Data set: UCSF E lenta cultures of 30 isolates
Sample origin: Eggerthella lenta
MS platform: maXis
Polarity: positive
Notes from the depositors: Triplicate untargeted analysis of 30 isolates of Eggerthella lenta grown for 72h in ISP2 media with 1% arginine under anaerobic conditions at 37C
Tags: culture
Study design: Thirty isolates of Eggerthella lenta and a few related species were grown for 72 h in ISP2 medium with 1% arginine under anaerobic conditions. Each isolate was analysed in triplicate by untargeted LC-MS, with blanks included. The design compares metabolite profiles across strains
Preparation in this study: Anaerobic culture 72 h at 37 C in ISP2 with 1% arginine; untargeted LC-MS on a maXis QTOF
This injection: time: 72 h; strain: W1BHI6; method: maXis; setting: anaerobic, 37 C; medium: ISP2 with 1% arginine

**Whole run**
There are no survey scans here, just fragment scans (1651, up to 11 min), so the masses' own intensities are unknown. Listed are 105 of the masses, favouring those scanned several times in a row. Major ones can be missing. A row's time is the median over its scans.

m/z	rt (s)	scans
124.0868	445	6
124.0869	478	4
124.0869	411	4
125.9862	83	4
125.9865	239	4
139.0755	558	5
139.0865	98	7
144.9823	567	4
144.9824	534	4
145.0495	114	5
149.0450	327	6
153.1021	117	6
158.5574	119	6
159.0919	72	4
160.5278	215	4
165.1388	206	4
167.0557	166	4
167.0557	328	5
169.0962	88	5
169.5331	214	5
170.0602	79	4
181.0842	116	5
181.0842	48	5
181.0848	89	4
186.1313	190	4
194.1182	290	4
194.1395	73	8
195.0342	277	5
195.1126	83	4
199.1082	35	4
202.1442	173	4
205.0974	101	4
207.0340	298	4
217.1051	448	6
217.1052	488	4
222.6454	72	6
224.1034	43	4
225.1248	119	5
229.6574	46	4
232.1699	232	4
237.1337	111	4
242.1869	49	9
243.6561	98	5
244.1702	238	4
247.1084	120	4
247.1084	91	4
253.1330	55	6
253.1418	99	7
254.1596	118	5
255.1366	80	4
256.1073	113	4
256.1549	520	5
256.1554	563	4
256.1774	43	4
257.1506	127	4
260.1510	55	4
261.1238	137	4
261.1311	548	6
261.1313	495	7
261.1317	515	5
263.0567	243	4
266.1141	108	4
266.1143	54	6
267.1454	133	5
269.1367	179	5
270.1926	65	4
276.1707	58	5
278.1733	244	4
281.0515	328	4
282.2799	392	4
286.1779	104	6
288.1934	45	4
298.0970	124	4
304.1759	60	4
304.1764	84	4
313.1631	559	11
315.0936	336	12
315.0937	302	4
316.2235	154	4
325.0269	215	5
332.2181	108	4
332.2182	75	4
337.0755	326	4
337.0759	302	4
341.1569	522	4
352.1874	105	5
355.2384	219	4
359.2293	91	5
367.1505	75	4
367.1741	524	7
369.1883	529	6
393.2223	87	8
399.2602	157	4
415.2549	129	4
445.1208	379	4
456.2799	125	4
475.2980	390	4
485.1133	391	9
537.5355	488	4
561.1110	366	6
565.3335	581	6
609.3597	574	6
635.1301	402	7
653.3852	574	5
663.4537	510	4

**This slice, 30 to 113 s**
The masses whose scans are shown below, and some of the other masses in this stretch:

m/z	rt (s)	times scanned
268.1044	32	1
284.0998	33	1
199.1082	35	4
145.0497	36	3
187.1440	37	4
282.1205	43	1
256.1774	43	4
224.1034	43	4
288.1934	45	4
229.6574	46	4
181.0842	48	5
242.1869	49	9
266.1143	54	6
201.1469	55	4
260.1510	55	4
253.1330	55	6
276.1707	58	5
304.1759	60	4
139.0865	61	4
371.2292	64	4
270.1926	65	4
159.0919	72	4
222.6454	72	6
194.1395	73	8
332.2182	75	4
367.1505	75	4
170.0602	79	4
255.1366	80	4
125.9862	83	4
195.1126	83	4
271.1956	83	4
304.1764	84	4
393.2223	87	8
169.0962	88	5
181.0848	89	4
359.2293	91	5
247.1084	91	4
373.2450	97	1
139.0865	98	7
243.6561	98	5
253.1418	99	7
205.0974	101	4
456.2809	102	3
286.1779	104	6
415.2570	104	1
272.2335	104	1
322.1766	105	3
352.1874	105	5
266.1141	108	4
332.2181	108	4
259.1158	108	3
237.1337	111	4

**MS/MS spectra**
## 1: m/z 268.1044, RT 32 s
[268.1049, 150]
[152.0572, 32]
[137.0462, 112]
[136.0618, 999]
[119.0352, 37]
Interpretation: [M+H]+ of C10H13N5O4, probably Adenosine, Nc1ncnc2c1ncn2C1OC(CO)C(O)C1O. Class: Purine nucleosides.
Assigned peaks: 136.0618 = C5H6N5+ protonated adenine; 137.0462 = C5H5N4O+; 268.1049 = C10H14N5O4+ precursor
Ranked candidates for C10H13N5O4 [M+H]+: 0.84 Adenosine, Nc1ncnc2c1ncn2C1OC(CO)C(O)C1O; 0.16 other

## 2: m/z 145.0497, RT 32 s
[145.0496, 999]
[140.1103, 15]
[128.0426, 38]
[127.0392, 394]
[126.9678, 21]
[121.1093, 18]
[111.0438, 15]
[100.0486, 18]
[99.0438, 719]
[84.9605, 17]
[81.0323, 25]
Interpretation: The ion is C6H9O4+. This scan alone may not settle the call.
Assigned peaks: 99.0438 = C5H7O2+ loss of CH2O2; 127.0392 = C6H7O3+ loss of H2O; 145.0496 = C6H9O4+ precursor

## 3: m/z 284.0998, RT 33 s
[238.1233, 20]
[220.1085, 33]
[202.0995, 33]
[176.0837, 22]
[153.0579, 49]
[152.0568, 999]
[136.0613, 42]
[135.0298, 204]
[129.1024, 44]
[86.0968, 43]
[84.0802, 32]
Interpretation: [M+H]+ of C10H13N5O5; a weak lead is Guanosine, Nc1nc2c(ncn2C2OC(CO)C(O)C2O)c(=O)[nH]1 or something close to it.
Assigned peaks: 152.0568 = C5H6N5O+

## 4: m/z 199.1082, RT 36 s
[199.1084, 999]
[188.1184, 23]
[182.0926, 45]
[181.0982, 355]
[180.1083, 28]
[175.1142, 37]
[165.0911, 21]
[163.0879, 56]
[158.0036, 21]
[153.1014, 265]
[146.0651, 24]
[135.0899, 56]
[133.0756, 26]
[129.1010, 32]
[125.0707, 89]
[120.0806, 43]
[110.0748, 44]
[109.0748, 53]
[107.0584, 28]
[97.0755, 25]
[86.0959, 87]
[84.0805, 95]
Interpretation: The ion is C9H15N2O3+. This scan alone may not settle the call.
Assigned peaks: 84.0805 = C5H10N+; 86.0959 = C5H12N+; 97.0755 = C5H9N2+; 120.0806 = C8H10N+ loss of CH5NO3; 125.0707 = C6H9N2O+ loss of C3H6O2; 133.0756 = C8H9N2+; 163.0879 = C9H11N2O+ loss of 2 H2O; 181.0982 = C9H13N2O2+ loss of H2O; 199.1084 = C9H15N2O3+ precursor

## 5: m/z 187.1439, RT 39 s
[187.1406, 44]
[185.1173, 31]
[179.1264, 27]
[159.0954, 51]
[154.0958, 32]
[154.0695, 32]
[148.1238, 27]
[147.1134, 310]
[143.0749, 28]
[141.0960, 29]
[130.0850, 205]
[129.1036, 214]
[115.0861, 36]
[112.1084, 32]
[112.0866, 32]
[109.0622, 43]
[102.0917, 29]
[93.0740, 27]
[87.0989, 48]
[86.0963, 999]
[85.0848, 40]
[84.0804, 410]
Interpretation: Likely formula C9H18N2O2 ([M+H]+, ion C9H19N2O2+). This scan alone may not settle the call.
Assigned peaks: 84.0804 = C5H10N+; 86.0963 = C5H12N+; 147.1134 = C6H15N2O2+ loss of C3H4

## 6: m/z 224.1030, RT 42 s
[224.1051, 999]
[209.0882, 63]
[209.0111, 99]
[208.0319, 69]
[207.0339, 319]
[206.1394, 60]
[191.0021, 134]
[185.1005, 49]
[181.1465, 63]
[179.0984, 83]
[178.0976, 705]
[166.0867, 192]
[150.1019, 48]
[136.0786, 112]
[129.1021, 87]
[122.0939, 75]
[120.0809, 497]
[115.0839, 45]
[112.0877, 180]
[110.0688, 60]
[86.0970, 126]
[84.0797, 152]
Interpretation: Likely formula C10H13N3O3 ([M+H]+, ion C10H14N3O3+). Class: Carboxylic acids and derivatives.
Assigned peaks: 112.0877 = C5H10N3+; 120.0809 = C8H10N+; 150.1019 = C8H12N3+ loss of C2H2O3; 166.0867 = C9H12NO2+ loss of CH2N2O; 178.0976 = C9H12N3O+ loss of CH2O2; 224.1051 = C10H14N3O3+ precursor
Ranked candidates for C10H13N3O3 [M+H]+: 0.12 2-(but-2-enoylamino)-3-(1H-imidazol-5-yl)propanoic acid, CC=CC(=O)NC(Cc1cnc[nH]1)C(=O)O (in silico); 0.08 C=C(C)C(=O)NC(Cc1cnc[nH]1)C(=O)O; 0.04 O=C(NC(Cc1cnc[nH]1)C(=O)O)C1CC1; 0.76 other

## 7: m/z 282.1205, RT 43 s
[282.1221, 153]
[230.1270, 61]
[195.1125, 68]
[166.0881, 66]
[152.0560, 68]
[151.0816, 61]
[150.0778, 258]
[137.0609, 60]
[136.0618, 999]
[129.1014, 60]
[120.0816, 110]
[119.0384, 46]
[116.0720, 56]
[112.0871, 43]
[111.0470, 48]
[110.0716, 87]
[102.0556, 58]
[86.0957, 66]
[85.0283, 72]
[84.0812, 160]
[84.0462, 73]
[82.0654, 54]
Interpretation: Likely formula C11H15N5O4 ([M+H]+, ion C11H16N5O4+).
Assigned peaks: 82.0654 = C5H8N+; 84.0812 = C5H10N+; 85.0283 = C4H5O2+; 86.0957 = C5H12N+; 102.0556 = C4H8NO2+; 110.0716 = C5H8N3+; 112.0871 = C5H10N3+; 120.0816 = C8H10N+; 136.0618 = C5H6N5+; 137.0609 = C8H9O2+; 150.0778 = C6H8N5+; 152.0560 = C5H6N5O+; 195.1125 = C10H15N2O2+ loss of CHN3O2; 282.1221 = C11H16N5O4+ precursor

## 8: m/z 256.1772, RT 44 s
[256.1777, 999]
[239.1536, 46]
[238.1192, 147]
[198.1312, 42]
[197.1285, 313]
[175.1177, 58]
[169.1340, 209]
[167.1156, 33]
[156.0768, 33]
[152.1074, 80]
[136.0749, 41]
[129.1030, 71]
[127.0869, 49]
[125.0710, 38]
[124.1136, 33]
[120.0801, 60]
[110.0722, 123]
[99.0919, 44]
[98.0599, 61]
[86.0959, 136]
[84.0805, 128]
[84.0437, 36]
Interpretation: Likely formula C11H21N5O2 ([M+H]+, ion C11H22N5O2+).
Assigned peaks: 84.0437 = C4H6NO+; 84.0805 = C5H10N+; 86.0959 = C5H12N+; 98.0599 = C5H8NO+; 99.0919 = C5H11N2+; 110.0722 = C5H8N3+; 120.0801 = C8H10N+; 125.0710 = C6H9N2O+; 127.0869 = C6H11N2O+; 129.1030 = C6H13N2O+; 136.0749 = C6H8N4+•; 152.1074 = C9H14NO+; 156.0768 = C6H10N3O2+; 169.1340 = C9H17N2O+ loss of C2H5N3O; 197.1285 = C10H17N2O2+ loss of CH5N3; 256.1777 = C11H22N5O2+ precursor
Ranked candidates for C11H21N5O2 [M+H]+: 0.11 CC(C)C1NC(=O)C(CCCNC(=N)N)NC1=O (in silico); 0.89 other

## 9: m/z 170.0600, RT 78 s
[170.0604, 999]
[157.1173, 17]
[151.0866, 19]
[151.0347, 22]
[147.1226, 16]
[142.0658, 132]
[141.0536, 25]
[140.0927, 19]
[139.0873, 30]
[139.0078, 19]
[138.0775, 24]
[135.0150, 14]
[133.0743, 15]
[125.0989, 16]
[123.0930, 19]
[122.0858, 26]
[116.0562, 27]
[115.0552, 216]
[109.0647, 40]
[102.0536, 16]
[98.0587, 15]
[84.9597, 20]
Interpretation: Likely formula C11H7NO ([M+H]+, ion C11H8NO+).
Assigned peaks: 115.0552 = C9H7+ loss of C2HNO; 142.0658 = C10H8N+ loss of CO; 170.0604 = C11H8NO+ precursor

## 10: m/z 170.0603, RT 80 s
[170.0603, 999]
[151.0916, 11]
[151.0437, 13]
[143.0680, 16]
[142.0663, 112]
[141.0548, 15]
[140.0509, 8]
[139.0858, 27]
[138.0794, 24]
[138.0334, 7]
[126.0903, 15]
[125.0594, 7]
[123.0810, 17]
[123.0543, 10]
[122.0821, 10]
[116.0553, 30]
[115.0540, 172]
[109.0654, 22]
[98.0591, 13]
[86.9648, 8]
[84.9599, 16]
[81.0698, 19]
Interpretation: Likely formula C11H7NO ([M+H]+, ion C11H8NO+).
Assigned peaks: 115.0540 = C9H7+ loss of C2HNO; 142.0663 = C10H8N+ loss of CO; 170.0603 = C11H8NO+ precursor
Ranked candidates: 0.07 3-amino-2-naphthoic acid, Nc1cc2ccccc2cc1C(=O)O as [M+H-H2O]+; 0.04 O=c1ccc2cc[nH]c3ccc1c23 as [M+H]+; 0.89 other

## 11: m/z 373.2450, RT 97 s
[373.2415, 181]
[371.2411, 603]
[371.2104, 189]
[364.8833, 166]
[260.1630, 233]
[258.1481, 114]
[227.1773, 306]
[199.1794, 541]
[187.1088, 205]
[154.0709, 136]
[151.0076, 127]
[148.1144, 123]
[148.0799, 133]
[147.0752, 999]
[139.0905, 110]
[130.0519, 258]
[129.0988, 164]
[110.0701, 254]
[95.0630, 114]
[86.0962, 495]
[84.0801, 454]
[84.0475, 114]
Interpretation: Ion formula probably C17H33N4O5+. This scan alone may not settle the call.

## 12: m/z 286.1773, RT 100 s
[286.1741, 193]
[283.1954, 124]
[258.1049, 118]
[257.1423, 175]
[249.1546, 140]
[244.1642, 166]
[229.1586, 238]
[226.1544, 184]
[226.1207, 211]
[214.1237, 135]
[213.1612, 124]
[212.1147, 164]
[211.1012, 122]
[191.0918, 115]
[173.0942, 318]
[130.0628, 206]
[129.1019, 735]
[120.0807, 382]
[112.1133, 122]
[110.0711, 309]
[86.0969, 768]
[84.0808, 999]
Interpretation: Likely formula C13H23N3O4 ([M+H]+, ion C13H24N3O4+). This scan alone may not settle the call.
Assigned peaks: 84.0808 = C5H10N+; 86.0969 = C5H12N+; 110.0711 = C5H8N3+; 112.1133 = C7H14N+; 120.0807 = C8H10N+; 129.1019 = C6H13N2O+; 173.0942 = C10H11N3+•; 212.1147 = C10H16N2O3+•; 213.1612 = C11H21N2O2+ loss of C2H3NO2; 226.1207 = C12H18O4+•; 226.1544 = C11H20N3O2+ loss of C2H4O2; 286.1741 = C13H24N3O4+ precursor

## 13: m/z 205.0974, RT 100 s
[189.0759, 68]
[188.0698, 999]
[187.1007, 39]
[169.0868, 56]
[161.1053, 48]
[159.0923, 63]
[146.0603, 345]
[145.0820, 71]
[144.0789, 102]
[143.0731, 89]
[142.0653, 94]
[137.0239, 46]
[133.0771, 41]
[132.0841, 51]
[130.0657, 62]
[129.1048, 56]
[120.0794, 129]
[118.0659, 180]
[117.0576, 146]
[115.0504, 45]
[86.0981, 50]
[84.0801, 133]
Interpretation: Likely formula C11H12N2O2 ([M+H]+, ion C11H13N2O2+).
Assigned peaks: 84.0801 = C5H10N+; 115.0504 = C4H7N2O2+ loss of C7H6; 117.0576 = C8H7N+•; 118.0659 = C8H8N+ loss of C3H5NO2; 130.0657 = C9H8N+ loss of C2H5NO2; 133.0771 = C8H9N2+ loss of C3H4O2; 142.0653 = C10H8N+ loss of CH5NO2; 146.0603 = C9H8NO+ loss of C2H5NO; 159.0923 = C10H11N2+ loss of CH2O2; 188.0698 = C11H10NO2+ loss of NH3
Ranked candidates for C11H12N2O2 [M+H]+: 0.25 Tryptophan, NC(Cc1c[nH]c2ccccc12)C(=O)O; 0.75 other

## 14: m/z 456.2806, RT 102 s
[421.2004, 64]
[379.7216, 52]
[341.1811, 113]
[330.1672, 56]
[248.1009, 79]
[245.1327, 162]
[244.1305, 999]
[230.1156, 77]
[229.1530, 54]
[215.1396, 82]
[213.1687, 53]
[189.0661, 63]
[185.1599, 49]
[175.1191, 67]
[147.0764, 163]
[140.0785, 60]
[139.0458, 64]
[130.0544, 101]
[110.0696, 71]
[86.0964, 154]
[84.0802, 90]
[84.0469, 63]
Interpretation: Likely formula C21H37N5O6 ([M+H]+, ion C21H38N5O6+). This scan alone may not settle the call.
Assigned peaks: 84.0802 = C5H10N+; 86.0964 = C5H12N+; 147.0764 = C5H11N2O3+; 175.1191 = C6H15N4O2+; 189.0661 = C10H9N2O2+; 215.1396 = C10H19N2O3+; 244.1305 = C10H18N3O4+; 330.1672 = C14H24N3O6+; 341.1811 = C15H25N4O5+

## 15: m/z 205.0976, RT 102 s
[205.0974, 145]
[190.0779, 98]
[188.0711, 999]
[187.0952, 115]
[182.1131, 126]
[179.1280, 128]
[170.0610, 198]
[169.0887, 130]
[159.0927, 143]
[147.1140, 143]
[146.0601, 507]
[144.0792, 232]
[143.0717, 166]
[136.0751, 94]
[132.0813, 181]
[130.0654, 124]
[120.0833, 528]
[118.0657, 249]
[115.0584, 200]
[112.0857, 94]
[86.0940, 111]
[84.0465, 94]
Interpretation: The ion is C11H13N2O2+.
Assigned peaks: 118.0657 = C8H8N+ loss of C3H5NO2; 130.0654 = C9H8N+ loss of C2H5NO2; 132.0813 = C9H10N+ loss of C2H3NO2; 136.0751 = C8H10NO+ loss of C3H3NO; 146.0601 = C9H8NO+ loss of C2H5NO; 159.0927 = C10H11N2+ loss of CH2O2; 170.0610 = C11H8NO+ loss of H2O + NH3; 188.0711 = C11H10NO2+ loss of NH3; 205.0974 = C11H13N2O2+ precursor
Ranked candidates for C11H12N2O2 [M+H]+: 0.25 Tryptophan, NC(Cc1c[nH]c2ccccc12)C(=O)O; 0.03 2-(1H-indol-3-ylmethylamino)acetic acid, O=C(O)CNCc1c[nH]c2ccccc12; 0.72 other

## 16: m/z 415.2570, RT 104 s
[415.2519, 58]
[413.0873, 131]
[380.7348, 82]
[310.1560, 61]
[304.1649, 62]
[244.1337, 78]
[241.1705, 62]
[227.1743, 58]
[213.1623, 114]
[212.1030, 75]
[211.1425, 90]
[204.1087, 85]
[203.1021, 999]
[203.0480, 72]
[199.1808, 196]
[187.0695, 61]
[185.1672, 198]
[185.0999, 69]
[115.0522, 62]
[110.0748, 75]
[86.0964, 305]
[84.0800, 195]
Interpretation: Small ions: 86.0964 C5H12N+, 84.0800 C5H10N+. Possible markers: 86.0964 (leucine or isoleucine immonium), 84.0800 (lysine or pipecolate immonium). No formula scored well. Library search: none.

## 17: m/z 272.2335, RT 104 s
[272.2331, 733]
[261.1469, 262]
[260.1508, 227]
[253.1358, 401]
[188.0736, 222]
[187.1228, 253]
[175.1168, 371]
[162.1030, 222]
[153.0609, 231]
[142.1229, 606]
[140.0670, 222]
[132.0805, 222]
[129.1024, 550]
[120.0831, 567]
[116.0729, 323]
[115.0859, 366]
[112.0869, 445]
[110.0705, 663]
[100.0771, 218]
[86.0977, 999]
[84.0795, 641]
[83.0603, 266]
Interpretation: Small ions: 115.0859 C5H11N2O+, 112.0869 C5H10N3+, 83.0603 C4H7N2+. No formula scored well. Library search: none.

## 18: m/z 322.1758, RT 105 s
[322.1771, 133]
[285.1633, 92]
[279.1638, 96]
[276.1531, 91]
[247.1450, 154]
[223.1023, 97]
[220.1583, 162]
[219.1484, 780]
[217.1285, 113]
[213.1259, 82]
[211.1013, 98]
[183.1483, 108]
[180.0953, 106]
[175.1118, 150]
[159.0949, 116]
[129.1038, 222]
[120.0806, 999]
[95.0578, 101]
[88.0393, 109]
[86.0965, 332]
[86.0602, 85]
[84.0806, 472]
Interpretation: Likely formula C16H23N3O4 ([M+H]+, ion C16H24N3O4+).
Assigned peaks: 84.0806 = C5H10N+; 86.0602 = C4H8NO+; 86.0965 = C5H12N+; 88.0393 = C3H6NO2+; 120.0806 = C8H10N+; 175.1118 = C12H15O+; 219.1484 = C13H19N2O+; 220.1583 = C13H20N2O+•; 247.1450 = C14H19N2O2+ loss of C2H5NO2; 322.1771 = C16H24N3O4+ precursor
Ranked candidates for C16H23N3O4 [M+H]+: 0.14 Phe-Val-Gly, CC(C)C(NC(=O)C(N)Cc1ccccc1)C(=O)NCC(=O)O; 0.05 Phe-Gly-Val, CC(C)C(NC(=O)CNC(=O)C(N)Cc1ccccc1)C(=O)O; 0.04 Val-Phe-Gly, CC(C)C(N)C(=O)NC(Cc1ccccc1)C(=O)NCC(=O)O; 0.77 other

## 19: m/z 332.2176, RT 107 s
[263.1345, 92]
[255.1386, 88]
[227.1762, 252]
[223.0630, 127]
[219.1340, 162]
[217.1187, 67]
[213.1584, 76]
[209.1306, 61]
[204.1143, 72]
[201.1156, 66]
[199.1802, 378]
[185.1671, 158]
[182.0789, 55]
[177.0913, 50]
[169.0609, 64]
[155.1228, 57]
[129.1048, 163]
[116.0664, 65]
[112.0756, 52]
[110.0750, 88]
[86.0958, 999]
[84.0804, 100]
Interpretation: Ion formula probably C15H30N3O5+.
Assigned peaks: 84.0804 = C5H10N+; 86.0958 = C5H12N+; 112.0756 = C6H10NO+; 169.0609 = C7H9N2O3+; 177.0913 = C11H13O2+; 199.1802 = C11H23N2O+; 217.1187 = C9H17N2O4+; 219.1340 = C9H19N2O4+; 227.1762 = C12H23N2O2+
Ranked candidates for C15H29N3O5 [M+H]+: 0.14 Ile-Ile-Ser, CCC(C)C(N)C(=O)NC(C(=O)NC(CO)C(=O)O)C(C)CC; 0.09 Ile-Leu-Ser, CCC(C)C(N)C(=O)NC(CC(C)C)C(=O)NC(CO)C(=O)O; 0.06 Leu-Leu-Ser, CC(C)CC(N)C(=O)NC(CC(C)C)C(=O)NC(CO)C(=O)O; 0.05 Leu-Ile-Ser, CCC(C)C(NC(=O)C(N)CC(C)C)C(=O)NC(CO)C(=O)O; 0.05 Ile-Ser-Ile, CCC(C)C(N)C(=O)NC(CO)C(=O)NC(C(=O)O)C(C)CC; 0.61 other

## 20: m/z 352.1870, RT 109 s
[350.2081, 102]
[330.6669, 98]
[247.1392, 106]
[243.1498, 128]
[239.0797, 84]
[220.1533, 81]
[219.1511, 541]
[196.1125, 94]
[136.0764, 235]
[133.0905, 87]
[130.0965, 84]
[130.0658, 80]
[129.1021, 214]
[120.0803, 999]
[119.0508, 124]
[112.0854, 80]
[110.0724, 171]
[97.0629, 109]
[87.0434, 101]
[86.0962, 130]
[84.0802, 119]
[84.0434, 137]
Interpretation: Likely formula C17H25N3O5 ([M+H]+, ion C17H26N3O5+). This scan alone may not settle the call.
Assigned peaks: 84.0802 = C5H10N+; 86.0962 = C5H12N+; 87.0434 = C4H7O2+; 110.0724 = C5H8N3+; 120.0803 = C8H10N+; 129.1021 = C6H13N2O+; 130.0658 = C9H8N+; 136.0764 = C8H10NO+; 196.1125 = C14H14N+; 243.1498 = C15H19N2O+
Ranked candidates for C17H25N3O5 [M+H]+: 0.24 Phe-Val-Ser, CC(C)C(NC(=O)C(N)Cc1ccccc1)C(=O)NC(CO)C(=O)O; 0.12 Phe-Ser-Val, CC(C)C(NC(=O)C(CO)NC(=O)C(N)Cc1ccccc1)C(=O)O; 0.05 Val-Phe-Ser, CC(C)C(N)C(=O)NC(Cc1ccccc1)C(=O)NC(CO)C(=O)O; 0.59 other

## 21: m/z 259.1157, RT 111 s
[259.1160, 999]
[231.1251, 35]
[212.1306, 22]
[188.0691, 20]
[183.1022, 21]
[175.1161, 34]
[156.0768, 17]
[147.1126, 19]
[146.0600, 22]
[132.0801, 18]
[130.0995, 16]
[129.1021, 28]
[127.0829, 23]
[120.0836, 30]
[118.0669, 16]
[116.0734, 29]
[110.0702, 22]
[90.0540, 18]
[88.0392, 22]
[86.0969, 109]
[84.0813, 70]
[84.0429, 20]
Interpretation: Small ions: 156.0768 C6H10N3O2+, 147.1126 C6H15N2O2+, 88.0392 C3H6NO2+, 86.0969 C5H12N+, 84.0813 C5H10N+. Possible markers: 86.0969 (leucine or isoleucine immonium), 84.0813 (lysine or pipecolate immonium). No formula scored well. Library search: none.

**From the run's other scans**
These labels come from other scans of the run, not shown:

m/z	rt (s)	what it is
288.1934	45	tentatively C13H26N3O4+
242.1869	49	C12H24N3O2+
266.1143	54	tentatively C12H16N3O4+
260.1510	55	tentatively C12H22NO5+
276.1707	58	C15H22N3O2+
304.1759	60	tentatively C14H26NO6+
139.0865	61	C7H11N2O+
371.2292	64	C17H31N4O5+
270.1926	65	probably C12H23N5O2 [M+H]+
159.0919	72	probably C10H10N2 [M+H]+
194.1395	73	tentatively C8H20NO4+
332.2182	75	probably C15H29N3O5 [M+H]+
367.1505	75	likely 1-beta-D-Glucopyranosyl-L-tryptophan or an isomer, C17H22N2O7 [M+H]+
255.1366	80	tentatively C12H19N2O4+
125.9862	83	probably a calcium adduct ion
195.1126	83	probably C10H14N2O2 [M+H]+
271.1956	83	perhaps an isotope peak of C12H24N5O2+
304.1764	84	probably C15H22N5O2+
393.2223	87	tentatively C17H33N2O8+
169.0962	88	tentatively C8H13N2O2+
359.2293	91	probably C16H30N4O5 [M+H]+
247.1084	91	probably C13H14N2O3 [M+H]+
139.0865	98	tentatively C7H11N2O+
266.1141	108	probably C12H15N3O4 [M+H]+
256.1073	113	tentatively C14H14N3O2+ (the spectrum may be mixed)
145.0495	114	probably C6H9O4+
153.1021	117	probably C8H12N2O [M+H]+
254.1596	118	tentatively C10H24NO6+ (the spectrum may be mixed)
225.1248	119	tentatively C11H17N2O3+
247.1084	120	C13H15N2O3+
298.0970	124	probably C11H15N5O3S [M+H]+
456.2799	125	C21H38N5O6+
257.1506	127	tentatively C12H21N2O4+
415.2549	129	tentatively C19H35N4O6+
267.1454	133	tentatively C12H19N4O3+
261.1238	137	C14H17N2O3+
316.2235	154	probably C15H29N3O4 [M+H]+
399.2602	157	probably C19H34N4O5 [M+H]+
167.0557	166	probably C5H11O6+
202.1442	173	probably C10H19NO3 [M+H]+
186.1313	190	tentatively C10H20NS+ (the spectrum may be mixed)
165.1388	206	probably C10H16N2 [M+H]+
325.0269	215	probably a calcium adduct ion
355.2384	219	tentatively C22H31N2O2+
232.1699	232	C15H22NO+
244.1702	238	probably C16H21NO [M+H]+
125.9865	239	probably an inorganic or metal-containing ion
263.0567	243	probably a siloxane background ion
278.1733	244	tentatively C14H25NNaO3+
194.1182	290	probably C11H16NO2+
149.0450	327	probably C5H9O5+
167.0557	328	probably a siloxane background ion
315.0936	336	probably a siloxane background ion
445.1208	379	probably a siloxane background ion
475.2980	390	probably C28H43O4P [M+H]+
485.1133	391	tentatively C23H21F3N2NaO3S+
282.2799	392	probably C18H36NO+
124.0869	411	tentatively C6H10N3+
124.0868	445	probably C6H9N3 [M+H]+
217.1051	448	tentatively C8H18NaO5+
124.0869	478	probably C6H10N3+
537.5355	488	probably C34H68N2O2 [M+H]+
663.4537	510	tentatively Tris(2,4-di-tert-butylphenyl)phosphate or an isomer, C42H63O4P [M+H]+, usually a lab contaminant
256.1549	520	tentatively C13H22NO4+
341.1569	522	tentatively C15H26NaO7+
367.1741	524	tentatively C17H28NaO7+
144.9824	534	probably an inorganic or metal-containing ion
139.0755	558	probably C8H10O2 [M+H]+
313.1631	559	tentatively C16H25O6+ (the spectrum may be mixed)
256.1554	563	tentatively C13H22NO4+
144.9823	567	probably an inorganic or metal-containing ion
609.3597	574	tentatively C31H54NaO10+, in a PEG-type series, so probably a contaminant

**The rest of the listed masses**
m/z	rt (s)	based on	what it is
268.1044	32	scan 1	likely Adenosine, C10H13N5O4 [M+H]+
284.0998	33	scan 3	tentatively Guanosine or an isomer, C10H13N5O5 [M+H]+
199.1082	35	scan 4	probably C9H15N2O3+
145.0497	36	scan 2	probably C6H9O4+
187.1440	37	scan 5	probably C9H18N2O2 [M+H]+
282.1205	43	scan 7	probably C11H15N5O4 [M+H]+
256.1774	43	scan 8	probably C11H21N5O2 [M+H]+
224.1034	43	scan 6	probably C10H13N3O3 [M+H]+
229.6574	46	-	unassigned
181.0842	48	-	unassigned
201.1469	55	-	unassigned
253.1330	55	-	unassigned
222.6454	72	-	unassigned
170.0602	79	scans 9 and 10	probably C11H7NO [M+H]+
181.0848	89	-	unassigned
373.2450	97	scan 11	tentatively C17H33N4O5+
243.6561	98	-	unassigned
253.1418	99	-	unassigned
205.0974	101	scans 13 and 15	probably C11H12N2O2 [M+H]+
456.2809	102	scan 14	probably C21H37N5O6 [M+H]+
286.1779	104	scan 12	probably C13H23N3O4 [M+H]+
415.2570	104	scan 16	unassigned
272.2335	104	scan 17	unassigned
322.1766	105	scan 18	probably C16H23N3O4 [M+H]+
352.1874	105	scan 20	probably C17H25N3O5 [M+H]+
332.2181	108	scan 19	tentatively C15H30N3O5+
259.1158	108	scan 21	unassigned
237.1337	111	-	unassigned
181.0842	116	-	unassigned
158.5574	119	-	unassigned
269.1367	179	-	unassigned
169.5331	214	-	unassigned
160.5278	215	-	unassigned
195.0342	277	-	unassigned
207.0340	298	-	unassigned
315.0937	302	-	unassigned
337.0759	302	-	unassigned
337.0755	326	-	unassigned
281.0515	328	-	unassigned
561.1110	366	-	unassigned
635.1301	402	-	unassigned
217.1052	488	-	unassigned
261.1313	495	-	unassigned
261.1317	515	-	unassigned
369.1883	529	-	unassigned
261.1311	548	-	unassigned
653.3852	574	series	probably an ethoxylated polymer, in a series 44.026 Da apart in neutral mass
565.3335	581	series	probably an ethoxylated polymer, in a series 44.026 Da apart in neutral mass